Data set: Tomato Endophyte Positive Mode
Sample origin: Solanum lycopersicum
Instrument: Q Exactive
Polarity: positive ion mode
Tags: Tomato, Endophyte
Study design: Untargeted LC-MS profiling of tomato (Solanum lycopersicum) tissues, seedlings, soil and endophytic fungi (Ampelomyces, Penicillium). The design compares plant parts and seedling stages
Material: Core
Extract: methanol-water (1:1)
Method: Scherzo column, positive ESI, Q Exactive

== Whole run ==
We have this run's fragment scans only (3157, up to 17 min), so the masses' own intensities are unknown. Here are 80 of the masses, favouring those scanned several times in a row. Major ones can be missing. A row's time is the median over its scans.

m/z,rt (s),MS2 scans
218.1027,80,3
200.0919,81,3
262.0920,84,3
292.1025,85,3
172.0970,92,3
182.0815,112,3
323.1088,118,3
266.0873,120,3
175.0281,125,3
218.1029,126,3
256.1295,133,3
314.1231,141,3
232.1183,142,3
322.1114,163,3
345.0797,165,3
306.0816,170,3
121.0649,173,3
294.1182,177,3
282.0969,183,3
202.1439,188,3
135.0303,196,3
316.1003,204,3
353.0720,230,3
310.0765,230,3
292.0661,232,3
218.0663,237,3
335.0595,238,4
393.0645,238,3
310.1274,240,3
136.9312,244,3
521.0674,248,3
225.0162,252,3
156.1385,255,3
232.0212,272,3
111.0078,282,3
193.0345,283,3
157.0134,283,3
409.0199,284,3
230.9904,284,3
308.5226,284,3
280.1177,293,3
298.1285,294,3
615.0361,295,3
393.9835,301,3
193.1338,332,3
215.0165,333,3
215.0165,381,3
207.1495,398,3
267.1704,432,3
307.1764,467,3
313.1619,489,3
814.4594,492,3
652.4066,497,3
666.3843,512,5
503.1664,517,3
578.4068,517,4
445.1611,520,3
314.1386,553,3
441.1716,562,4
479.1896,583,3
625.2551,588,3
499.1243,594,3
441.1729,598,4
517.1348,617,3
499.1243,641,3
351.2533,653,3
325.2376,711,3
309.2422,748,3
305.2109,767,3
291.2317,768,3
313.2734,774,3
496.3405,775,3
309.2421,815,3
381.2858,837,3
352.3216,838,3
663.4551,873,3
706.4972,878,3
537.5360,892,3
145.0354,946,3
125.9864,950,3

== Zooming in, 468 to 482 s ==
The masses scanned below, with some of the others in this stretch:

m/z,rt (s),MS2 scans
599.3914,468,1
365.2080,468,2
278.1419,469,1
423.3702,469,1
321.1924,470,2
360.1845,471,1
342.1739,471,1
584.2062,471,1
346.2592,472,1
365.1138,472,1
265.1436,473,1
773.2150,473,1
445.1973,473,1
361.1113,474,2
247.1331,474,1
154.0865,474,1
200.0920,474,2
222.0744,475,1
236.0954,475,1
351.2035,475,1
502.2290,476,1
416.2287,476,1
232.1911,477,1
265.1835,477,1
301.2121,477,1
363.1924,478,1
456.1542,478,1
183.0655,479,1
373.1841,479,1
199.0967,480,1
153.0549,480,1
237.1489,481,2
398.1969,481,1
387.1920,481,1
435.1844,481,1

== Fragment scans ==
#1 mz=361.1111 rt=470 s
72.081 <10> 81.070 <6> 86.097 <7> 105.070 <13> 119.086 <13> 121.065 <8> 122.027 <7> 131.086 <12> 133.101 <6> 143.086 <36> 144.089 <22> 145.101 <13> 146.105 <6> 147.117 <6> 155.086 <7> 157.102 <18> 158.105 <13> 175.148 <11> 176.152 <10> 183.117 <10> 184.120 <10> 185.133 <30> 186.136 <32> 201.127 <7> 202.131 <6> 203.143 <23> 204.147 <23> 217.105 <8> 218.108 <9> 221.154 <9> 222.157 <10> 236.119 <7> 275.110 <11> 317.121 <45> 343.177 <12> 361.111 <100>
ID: Neutral losses: CO2 to 317.121, C3H2O3 to 275.110. Fragments with one fitting formula: 157.102 C12H13+, 155.086 C12H11+, 147.117 C11H15+, 145.101 C11H13+, 143.086 C11H11+, 133.101 C10H13+, 131.086 C10H11+, 121.065 C8H9O+, 119.086 C9H11+, 105.070 C8H9+, 86.097 C5H12N+, 81.070 C6H9+, 72.081 C4H10N+. Commonly read as 86.097 (leucine or isoleucine immonium), though other structures fit.

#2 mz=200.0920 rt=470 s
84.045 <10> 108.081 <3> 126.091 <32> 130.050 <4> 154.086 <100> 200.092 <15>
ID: The ion is C9H14NO4+. Confidence 1.00. Likely class: Carboxylic acids and derivatives.
Peak assignments: 84.045 C4H6NO+; 126.091 C7H12NO+ (C2H2O3 lost); 130.050 C5H8NO3+ (C4H6O lost); 154.086 C8H12NO2+ (CH2O2 lost); 200.092 C9H14NO4+ (precursor)

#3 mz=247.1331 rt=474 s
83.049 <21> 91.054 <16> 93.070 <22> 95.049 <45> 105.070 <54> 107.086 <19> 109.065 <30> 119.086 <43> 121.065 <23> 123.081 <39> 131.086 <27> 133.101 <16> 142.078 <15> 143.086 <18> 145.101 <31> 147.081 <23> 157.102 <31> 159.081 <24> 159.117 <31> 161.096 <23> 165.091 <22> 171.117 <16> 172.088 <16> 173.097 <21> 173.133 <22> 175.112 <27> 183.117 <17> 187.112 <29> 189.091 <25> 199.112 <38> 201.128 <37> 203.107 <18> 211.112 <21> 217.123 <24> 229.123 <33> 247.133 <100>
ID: The ion is C15H19O3+. Confidence 1.00. Likely class: Prenol lipids.
Peak assignments: 83.049 C5H7O+; 91.054 C7H7+; 93.070 C7H9+; 95.049 C6H7O+; 105.070 C8H9+; 107.086 C8H11+; 109.065 C7H9O+; 119.086 C9H11+; 121.065 C8H9O+; 123.081 C8H11O+; 131.086 C10H11+; 133.101 C10H13+; 142.078 C11H10+•; 143.086 C11H11+; 145.101 C11H13+; 147.081 C10H11O+; 157.102 C12H13+ (C3H6O3 lost); 159.081 C11H11O+ (C4H8O2 lost); 159.117 C12H15+ (C3H4O3 lost); 161.096 C11H13O+ (C4H6O2 lost); 165.091 C10H13O2+ (C5H6O lost); 171.117 C13H15+ (C2H4O3 lost); 172.088 C12H12O+•; 173.097 C12H13O+ (C3H6O2 lost); 173.133 C13H17+ (C2H2O3 lost); 175.112 C12H15O+ (C3H4O2 lost); 183.117 C14H15+ (CH2O2 + H2O lost); 187.112 C13H15O+ (C2H4O2 lost); 189.091 C12H13O2+ (C3H6O lost); 199.112 C14H15O+ (CH4O2 lost); 201.128 C14H17O+ (CH2O2 lost); 203.107 C13H15O2+ (C2H4O lost); 211.112 C15H15O+ (2 H2O lost); 217.123 C14H17O2+ (CH2O lost); 229.123 C15H17O2+ (H2O lost); 247.133 C15H19O3+ (precursor)

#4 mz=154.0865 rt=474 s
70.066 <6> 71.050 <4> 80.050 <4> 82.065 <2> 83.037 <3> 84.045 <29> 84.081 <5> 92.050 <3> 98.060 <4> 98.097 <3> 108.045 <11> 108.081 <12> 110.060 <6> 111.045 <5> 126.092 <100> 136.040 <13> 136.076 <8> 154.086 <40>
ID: The ion is C8H12NO2+. Confidence 1.00.
Peak assignments: 70.066 C4H8N+ (C4H4O2 lost); 84.045 C4H6NO+ (C4H6O lost); 84.081 C5H10N+ (C3H2O2 lost); 108.045 C6H6NO+ (C2H6O lost); 108.081 C7H10N+ (CH2O2 lost); 110.060 C6H8NO+ (C2H4O lost); 111.045 C6H7O2+ (C2H5N lost); 126.092 C7H12NO+ (CO lost); 136.076 C8H10NO+ (H2O lost); 154.086 C8H12NO2+ (precursor)

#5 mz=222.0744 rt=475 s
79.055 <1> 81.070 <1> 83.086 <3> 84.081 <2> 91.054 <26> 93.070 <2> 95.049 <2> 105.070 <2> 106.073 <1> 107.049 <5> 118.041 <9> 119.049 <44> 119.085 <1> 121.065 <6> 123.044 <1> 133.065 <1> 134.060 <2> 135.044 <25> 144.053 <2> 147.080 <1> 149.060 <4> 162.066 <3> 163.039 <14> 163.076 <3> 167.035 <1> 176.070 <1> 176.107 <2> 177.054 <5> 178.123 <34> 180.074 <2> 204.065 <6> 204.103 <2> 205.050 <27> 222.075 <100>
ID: Neutral losses: CH3NO to 177.054. Fragments with one fitting formula: 121.065 C8H9O+, 107.049 C7H7O+, 91.054 C7H7+, 83.086 C6H11+. Commonly read as 91.054 (benzyl or tropylium), though other structures fit.

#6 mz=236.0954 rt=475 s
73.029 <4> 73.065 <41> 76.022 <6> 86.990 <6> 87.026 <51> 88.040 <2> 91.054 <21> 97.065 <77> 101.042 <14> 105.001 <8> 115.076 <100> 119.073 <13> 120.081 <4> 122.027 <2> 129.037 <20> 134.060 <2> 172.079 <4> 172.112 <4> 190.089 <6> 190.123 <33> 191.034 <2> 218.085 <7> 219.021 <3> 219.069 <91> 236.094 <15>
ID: Ion C9H18NO4S+, likely [M+H]+ of C9H17NO4S; structure open. Confidence 0.99. Likely class: Carboxylic acids and derivatives.
Peak assignments: 73.065 C4H9O+; 76.022 C2H6NS+; 86.990 C3H3OS+; 87.026 C4H7S+; 91.054 C7H7+; 97.065 C6H9O+; 101.042 C5H9S+; 105.001 C3H5O2S+; 115.076 C6H11O2+; 119.073 C8H9N+•; 129.037 C6H9OS+; 172.079 C8H14NOS+ (CH2O2 + H2O lost); 190.089 C8H16NO2S+ (CH2O2 lost); 218.085 C9H16NO3S+ (H2O lost); 219.069 C9H15O4S+ (NH3 lost); 236.094 C9H18NO4S+ (precursor)
Chance of each structure for C9H17NO4S [M+H]+: 6-(2-amino-2-carboxyethyl)sulfanylhexanoic acid, NC(CSCCCCCC(=O)O)C(=O)O, p=45%; CCCC(CC(=O)O)SCC(N)C(=O)O (in silico), p=4%; other, p=51%

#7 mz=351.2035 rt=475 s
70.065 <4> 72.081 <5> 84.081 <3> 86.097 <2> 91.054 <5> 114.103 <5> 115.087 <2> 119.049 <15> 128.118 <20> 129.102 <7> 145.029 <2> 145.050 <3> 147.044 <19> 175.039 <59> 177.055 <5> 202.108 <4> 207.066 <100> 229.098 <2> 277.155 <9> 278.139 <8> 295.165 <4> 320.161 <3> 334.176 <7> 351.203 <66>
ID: Ion C17H27N4O4+, likely [M+H]+ of C17H26N4O4; structure open. Confidence 0.81. Likely class: Cinnamic acids and derivatives.
Peak assignments: 70.065 C4H8N+; 72.081 C4H10N+; 91.054 C7H7+; 114.103 C5H12N3+; 119.049 C8H7O+; 128.118 C6H14N3+; 129.102 C6H13N2O+; 147.044 C9H7O2+; 175.039 C10H7O3+; 177.055 C10H9O3+; 202.108 C9H16NO4+; 207.066 C11H11O4+; 277.155 C15H21N2O3+ (C2H6N2O lost); 278.139 C15H20NO4+ (C2H7N3 lost); 295.165 C15H23N2O4+ (C2H4N2 lost); 334.176 C17H24N3O4+ (NH3 lost); 351.203 C17H27N4O4+ (precursor)
Chance of each structure for C17H26N4O4 [M+H]+: CNC(=N)NCCCCNC(=O)C=Cc1cc(OC)c(O)c(OC)c1 (in silico), p=11%; other, p=89%

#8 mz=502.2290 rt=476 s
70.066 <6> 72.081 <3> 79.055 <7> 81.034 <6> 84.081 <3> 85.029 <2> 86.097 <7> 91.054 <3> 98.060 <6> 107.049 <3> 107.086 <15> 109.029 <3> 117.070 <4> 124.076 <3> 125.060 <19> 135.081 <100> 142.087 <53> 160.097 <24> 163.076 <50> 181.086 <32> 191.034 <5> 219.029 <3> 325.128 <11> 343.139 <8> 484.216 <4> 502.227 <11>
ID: Best ion formula, uncertain: C23H36NO11+. Confidence 0.66.
Peak assignments: 70.066 C4H8N+; 79.055 C6H7+; 81.034 C5H5O+; 86.097 C5H12N+; 98.060 C5H8NO+; 107.086 C8H11+; 125.060 C7H9O2+; 135.081 C9H11O+; 142.087 C7H12NO2+; 160.097 C7H14NO3+; 163.076 C10H11O2+; 181.086 C10H13O3+; 191.034 C10H7O4+; 325.128 C16H21O7+; 343.139 C16H23O8+; 502.227 C23H36NO11+ (precursor)

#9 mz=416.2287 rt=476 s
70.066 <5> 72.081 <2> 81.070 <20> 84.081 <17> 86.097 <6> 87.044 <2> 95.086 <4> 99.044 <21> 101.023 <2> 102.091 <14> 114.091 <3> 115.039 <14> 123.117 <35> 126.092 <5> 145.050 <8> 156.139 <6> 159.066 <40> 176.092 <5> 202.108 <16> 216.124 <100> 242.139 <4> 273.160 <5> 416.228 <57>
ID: Ion C20H34NO8+, likely [M+H]+ of C20H33NO8; structure open. Confidence 0.97.
Peak assignments: 70.066 C4H8N+; 81.070 C6H9+; 84.081 C5H10N+; 86.097 C5H12N+; 99.044 C5H7O2+; 102.091 C5H12NO+; 115.039 C5H7O3+; 123.117 C9H15+; 126.092 C7H12NO+; 145.050 C6H9O4+; 156.139 C9H18NO+; 159.066 C7H11O4+; 176.092 C7H14NO4+; 202.108 C9H16NO4+; 216.124 C10H18NO4+; 242.139 C12H20NO4+; 416.228 C20H34NO8+ (precursor)
Chance of each structure for C20H33NO8 [M+H]+: COC(=O)CCC(=O)OCCN1C(C)(C)CC(OC(=O)CCC(=O)O)CC1(C)C (in silico), p=18%; other, p=82%

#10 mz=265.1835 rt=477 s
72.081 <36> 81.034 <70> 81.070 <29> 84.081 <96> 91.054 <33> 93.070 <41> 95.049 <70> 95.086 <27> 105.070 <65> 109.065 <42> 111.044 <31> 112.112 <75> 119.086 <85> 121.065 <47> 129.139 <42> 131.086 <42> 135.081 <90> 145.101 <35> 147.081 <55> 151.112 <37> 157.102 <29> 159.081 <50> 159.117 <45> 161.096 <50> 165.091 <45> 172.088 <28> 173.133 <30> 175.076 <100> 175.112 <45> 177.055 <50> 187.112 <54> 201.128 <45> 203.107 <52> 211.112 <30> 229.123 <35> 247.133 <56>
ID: Unassigned.

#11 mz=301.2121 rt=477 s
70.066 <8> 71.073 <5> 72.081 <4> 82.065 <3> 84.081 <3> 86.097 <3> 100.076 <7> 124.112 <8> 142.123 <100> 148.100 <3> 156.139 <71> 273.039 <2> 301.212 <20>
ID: Ion C15H29N2O4+, likely [M+H]+ of C15H28N2O4; structure open. Confidence 0.95. Likely class: Carboxylic acids and derivatives.
Peak assignments: 70.066 C4H8N+; 72.081 C4H10N+; 100.076 C5H10NO+; 124.112 C8H14N+; 142.123 C8H16NO+; 156.139 C9H18NO+; 301.212 C15H29N2O4+ (precursor)

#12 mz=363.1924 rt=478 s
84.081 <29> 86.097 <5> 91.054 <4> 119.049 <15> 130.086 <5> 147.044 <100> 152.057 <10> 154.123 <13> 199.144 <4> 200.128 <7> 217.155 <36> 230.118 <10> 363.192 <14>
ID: Ion C19H27N2O5+, likely [M+H]+ of C19H26N2O5; structure open. Confidence 0.97. Likely class: Carboxylic acids and derivatives.
Peak assignments: 84.081 C5H10N+; 86.097 C5H12N+; 119.049 C8H7O+; 130.086 C6H12NO2+; 147.044 C9H7O2+; 154.123 C9H16NO+; 200.128 C10H18NO3+; 217.155 C10H21N2O3+; 230.118 C14H16NO2+; 363.192 C19H27N2O5+ (precursor)
Chance of each structure for C19H26N2O5 [M+H]+: CCCC(=O)NC(CCCCNC(=O)C=Cc1ccc(O)cc1)C(=O)O (in silico), p=19%; other, p=81%

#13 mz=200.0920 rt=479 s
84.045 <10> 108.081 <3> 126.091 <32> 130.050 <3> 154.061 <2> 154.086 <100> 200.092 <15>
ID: The ion is C9H14NO4+. Confidence 1.00. Likely class: Carboxylic acids and derivatives.
Peak assignments: 84.045 C4H6NO+; 126.091 C7H12NO+ (C2H2O3 lost); 154.086 C8H12NO2+ (CH2O2 lost); 200.092 C9H14NO4+ (precursor)

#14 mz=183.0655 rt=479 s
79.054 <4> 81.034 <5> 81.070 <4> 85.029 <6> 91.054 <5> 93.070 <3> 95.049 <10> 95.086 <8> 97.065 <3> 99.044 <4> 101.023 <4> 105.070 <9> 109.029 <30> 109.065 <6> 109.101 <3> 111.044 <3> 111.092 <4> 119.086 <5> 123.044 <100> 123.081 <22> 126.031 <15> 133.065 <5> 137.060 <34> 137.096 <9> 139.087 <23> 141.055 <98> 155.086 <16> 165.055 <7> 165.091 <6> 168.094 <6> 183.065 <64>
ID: The ion is C9H11O4+. Confidence 0.99.
Peak assignments: 81.034 C5H5O+; 81.070 C6H9+; 85.029 C4H5O2+ (C5H6O2 lost); 91.054 C7H7+ (C2H4O4 lost); 95.049 C6H7O+ (C3H4O3 lost); 95.086 C7H11+ (C2O4 lost); 99.044 C5H7O2+ (C4H4O2 lost); 105.070 C8H9+ (CH2O4 lost); 109.029 C6H5O2+ (C3H6O2 lost); 109.065 C7H9O+ (C2H2O3 lost); 123.044 C7H7O2+ (C2H4O2 lost); 126.031 C6H6O3+•; 137.060 C8H9O2+ (CH2O2 lost); 141.055 C7H9O3+ (C2H2O lost); 165.055 C9H9O3+ (H2O lost); 183.065 C9H11O4+ (precursor)

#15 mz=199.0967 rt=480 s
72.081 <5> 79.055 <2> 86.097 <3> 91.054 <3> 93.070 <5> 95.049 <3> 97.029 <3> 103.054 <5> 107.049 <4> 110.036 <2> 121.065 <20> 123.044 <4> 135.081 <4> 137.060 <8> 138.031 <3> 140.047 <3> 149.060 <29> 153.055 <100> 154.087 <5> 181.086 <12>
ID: Ion C10H15O4+, likely [M+H]+ of C10H14O4; structure open. Confidence 0.98. Likely class: Phenols.
Peak assignments: 93.070 C7H9+; 103.054 C8H7+; 121.065 C8H9O+ (C2H6O3 lost); 135.081 C9H11O+ (CH2O2 + H2O lost); 137.060 C8H9O2+ (C2H6O2 lost); 149.060 C9H9O2+; 153.055 C8H9O3+ (C2H6O lost); 181.086 C10H13O3+ (H2O lost)

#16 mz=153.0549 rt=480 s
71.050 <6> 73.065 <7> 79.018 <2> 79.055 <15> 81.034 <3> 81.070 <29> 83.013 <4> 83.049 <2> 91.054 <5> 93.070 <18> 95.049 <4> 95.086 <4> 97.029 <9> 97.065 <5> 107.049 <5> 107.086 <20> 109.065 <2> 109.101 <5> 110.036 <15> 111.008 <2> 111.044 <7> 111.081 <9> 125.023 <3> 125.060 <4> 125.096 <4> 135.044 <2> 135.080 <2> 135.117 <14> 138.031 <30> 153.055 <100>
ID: The ion is C8H9O3+. Confidence 1.00.
Peak assignments: 71.050 C4H7O+ (C4H2O2 lost); 79.018 C5H3O+ (C3H6O2 lost); 79.055 C6H7+ (C2H2O3 lost); 81.034 C5H5O+ (C3H4O2 lost); 81.070 C6H9+ (C2O3 lost); 83.013 C4H3O2+ (C4H6O lost); 83.049 C5H7O+ (C3H2O2 lost); 91.054 C7H7+ (CH2O3 lost); 95.049 C6H7O+ (C2H2O2 lost); 97.029 C5H5O2+ (C3H4O lost); 97.065 C6H9O+ (C2O2 lost); 107.049 C7H7O+ (CH2O2 lost); 109.065 C7H9O+ (CO2 lost); 110.036 C6H6O2+•; 111.008 C5H3O3+ (C3H6 lost); 111.044 C6H7O2+ (C2H2O lost); 125.023 C6H5O3+ (C2H4 lost); 125.060 C7H9O2+ (CO lost); 135.044 C8H7O2+ (H2O lost); 138.031 C7H6O3+•; 153.055 C8H9O3+ (precursor)

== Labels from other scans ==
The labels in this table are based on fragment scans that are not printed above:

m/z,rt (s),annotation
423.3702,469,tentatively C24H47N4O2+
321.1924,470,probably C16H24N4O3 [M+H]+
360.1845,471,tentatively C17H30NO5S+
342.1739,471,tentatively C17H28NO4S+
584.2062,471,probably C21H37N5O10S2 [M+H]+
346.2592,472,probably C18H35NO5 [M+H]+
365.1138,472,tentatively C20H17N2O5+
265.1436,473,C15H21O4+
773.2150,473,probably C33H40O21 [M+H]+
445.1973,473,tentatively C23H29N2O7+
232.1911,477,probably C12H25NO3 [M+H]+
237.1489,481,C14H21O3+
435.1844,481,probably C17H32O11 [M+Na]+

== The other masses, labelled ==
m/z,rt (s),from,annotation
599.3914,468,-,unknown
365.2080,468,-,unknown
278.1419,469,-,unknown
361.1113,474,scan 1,unknown
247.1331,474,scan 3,C15H19O3+
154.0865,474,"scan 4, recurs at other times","C8H12NO2+ (perhaps background, or a peak's tail)"
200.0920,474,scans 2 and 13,C9H14NO4+
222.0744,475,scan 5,unknown
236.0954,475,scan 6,probably C9H17NO4S [M+H]+
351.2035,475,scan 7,probably C17H26N4O4 [M+H]+
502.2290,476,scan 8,tentatively C23H36NO11+
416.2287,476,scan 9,probably C20H33NO8 [M+H]+
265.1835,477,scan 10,unknown
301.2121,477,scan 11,probably C15H28N2O4 [M+H]+
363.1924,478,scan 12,probably C19H26N2O5 [M+H]+
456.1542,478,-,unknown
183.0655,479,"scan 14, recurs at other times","C9H11O4+ (perhaps background, or a peak's tail)"
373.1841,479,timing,probably [M+Na]+ of the molecule that gives 351.2035 (C17H26N4O4)
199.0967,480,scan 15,probably C10H14O4 [M+H]+
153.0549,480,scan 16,C8H9O3+
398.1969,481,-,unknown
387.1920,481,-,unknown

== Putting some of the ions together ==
- At 475 s, 2 masses probably come from one molecule, C17H26N4O4: 351.2035 [M+H]+ and 373.1841 [M+Na]+.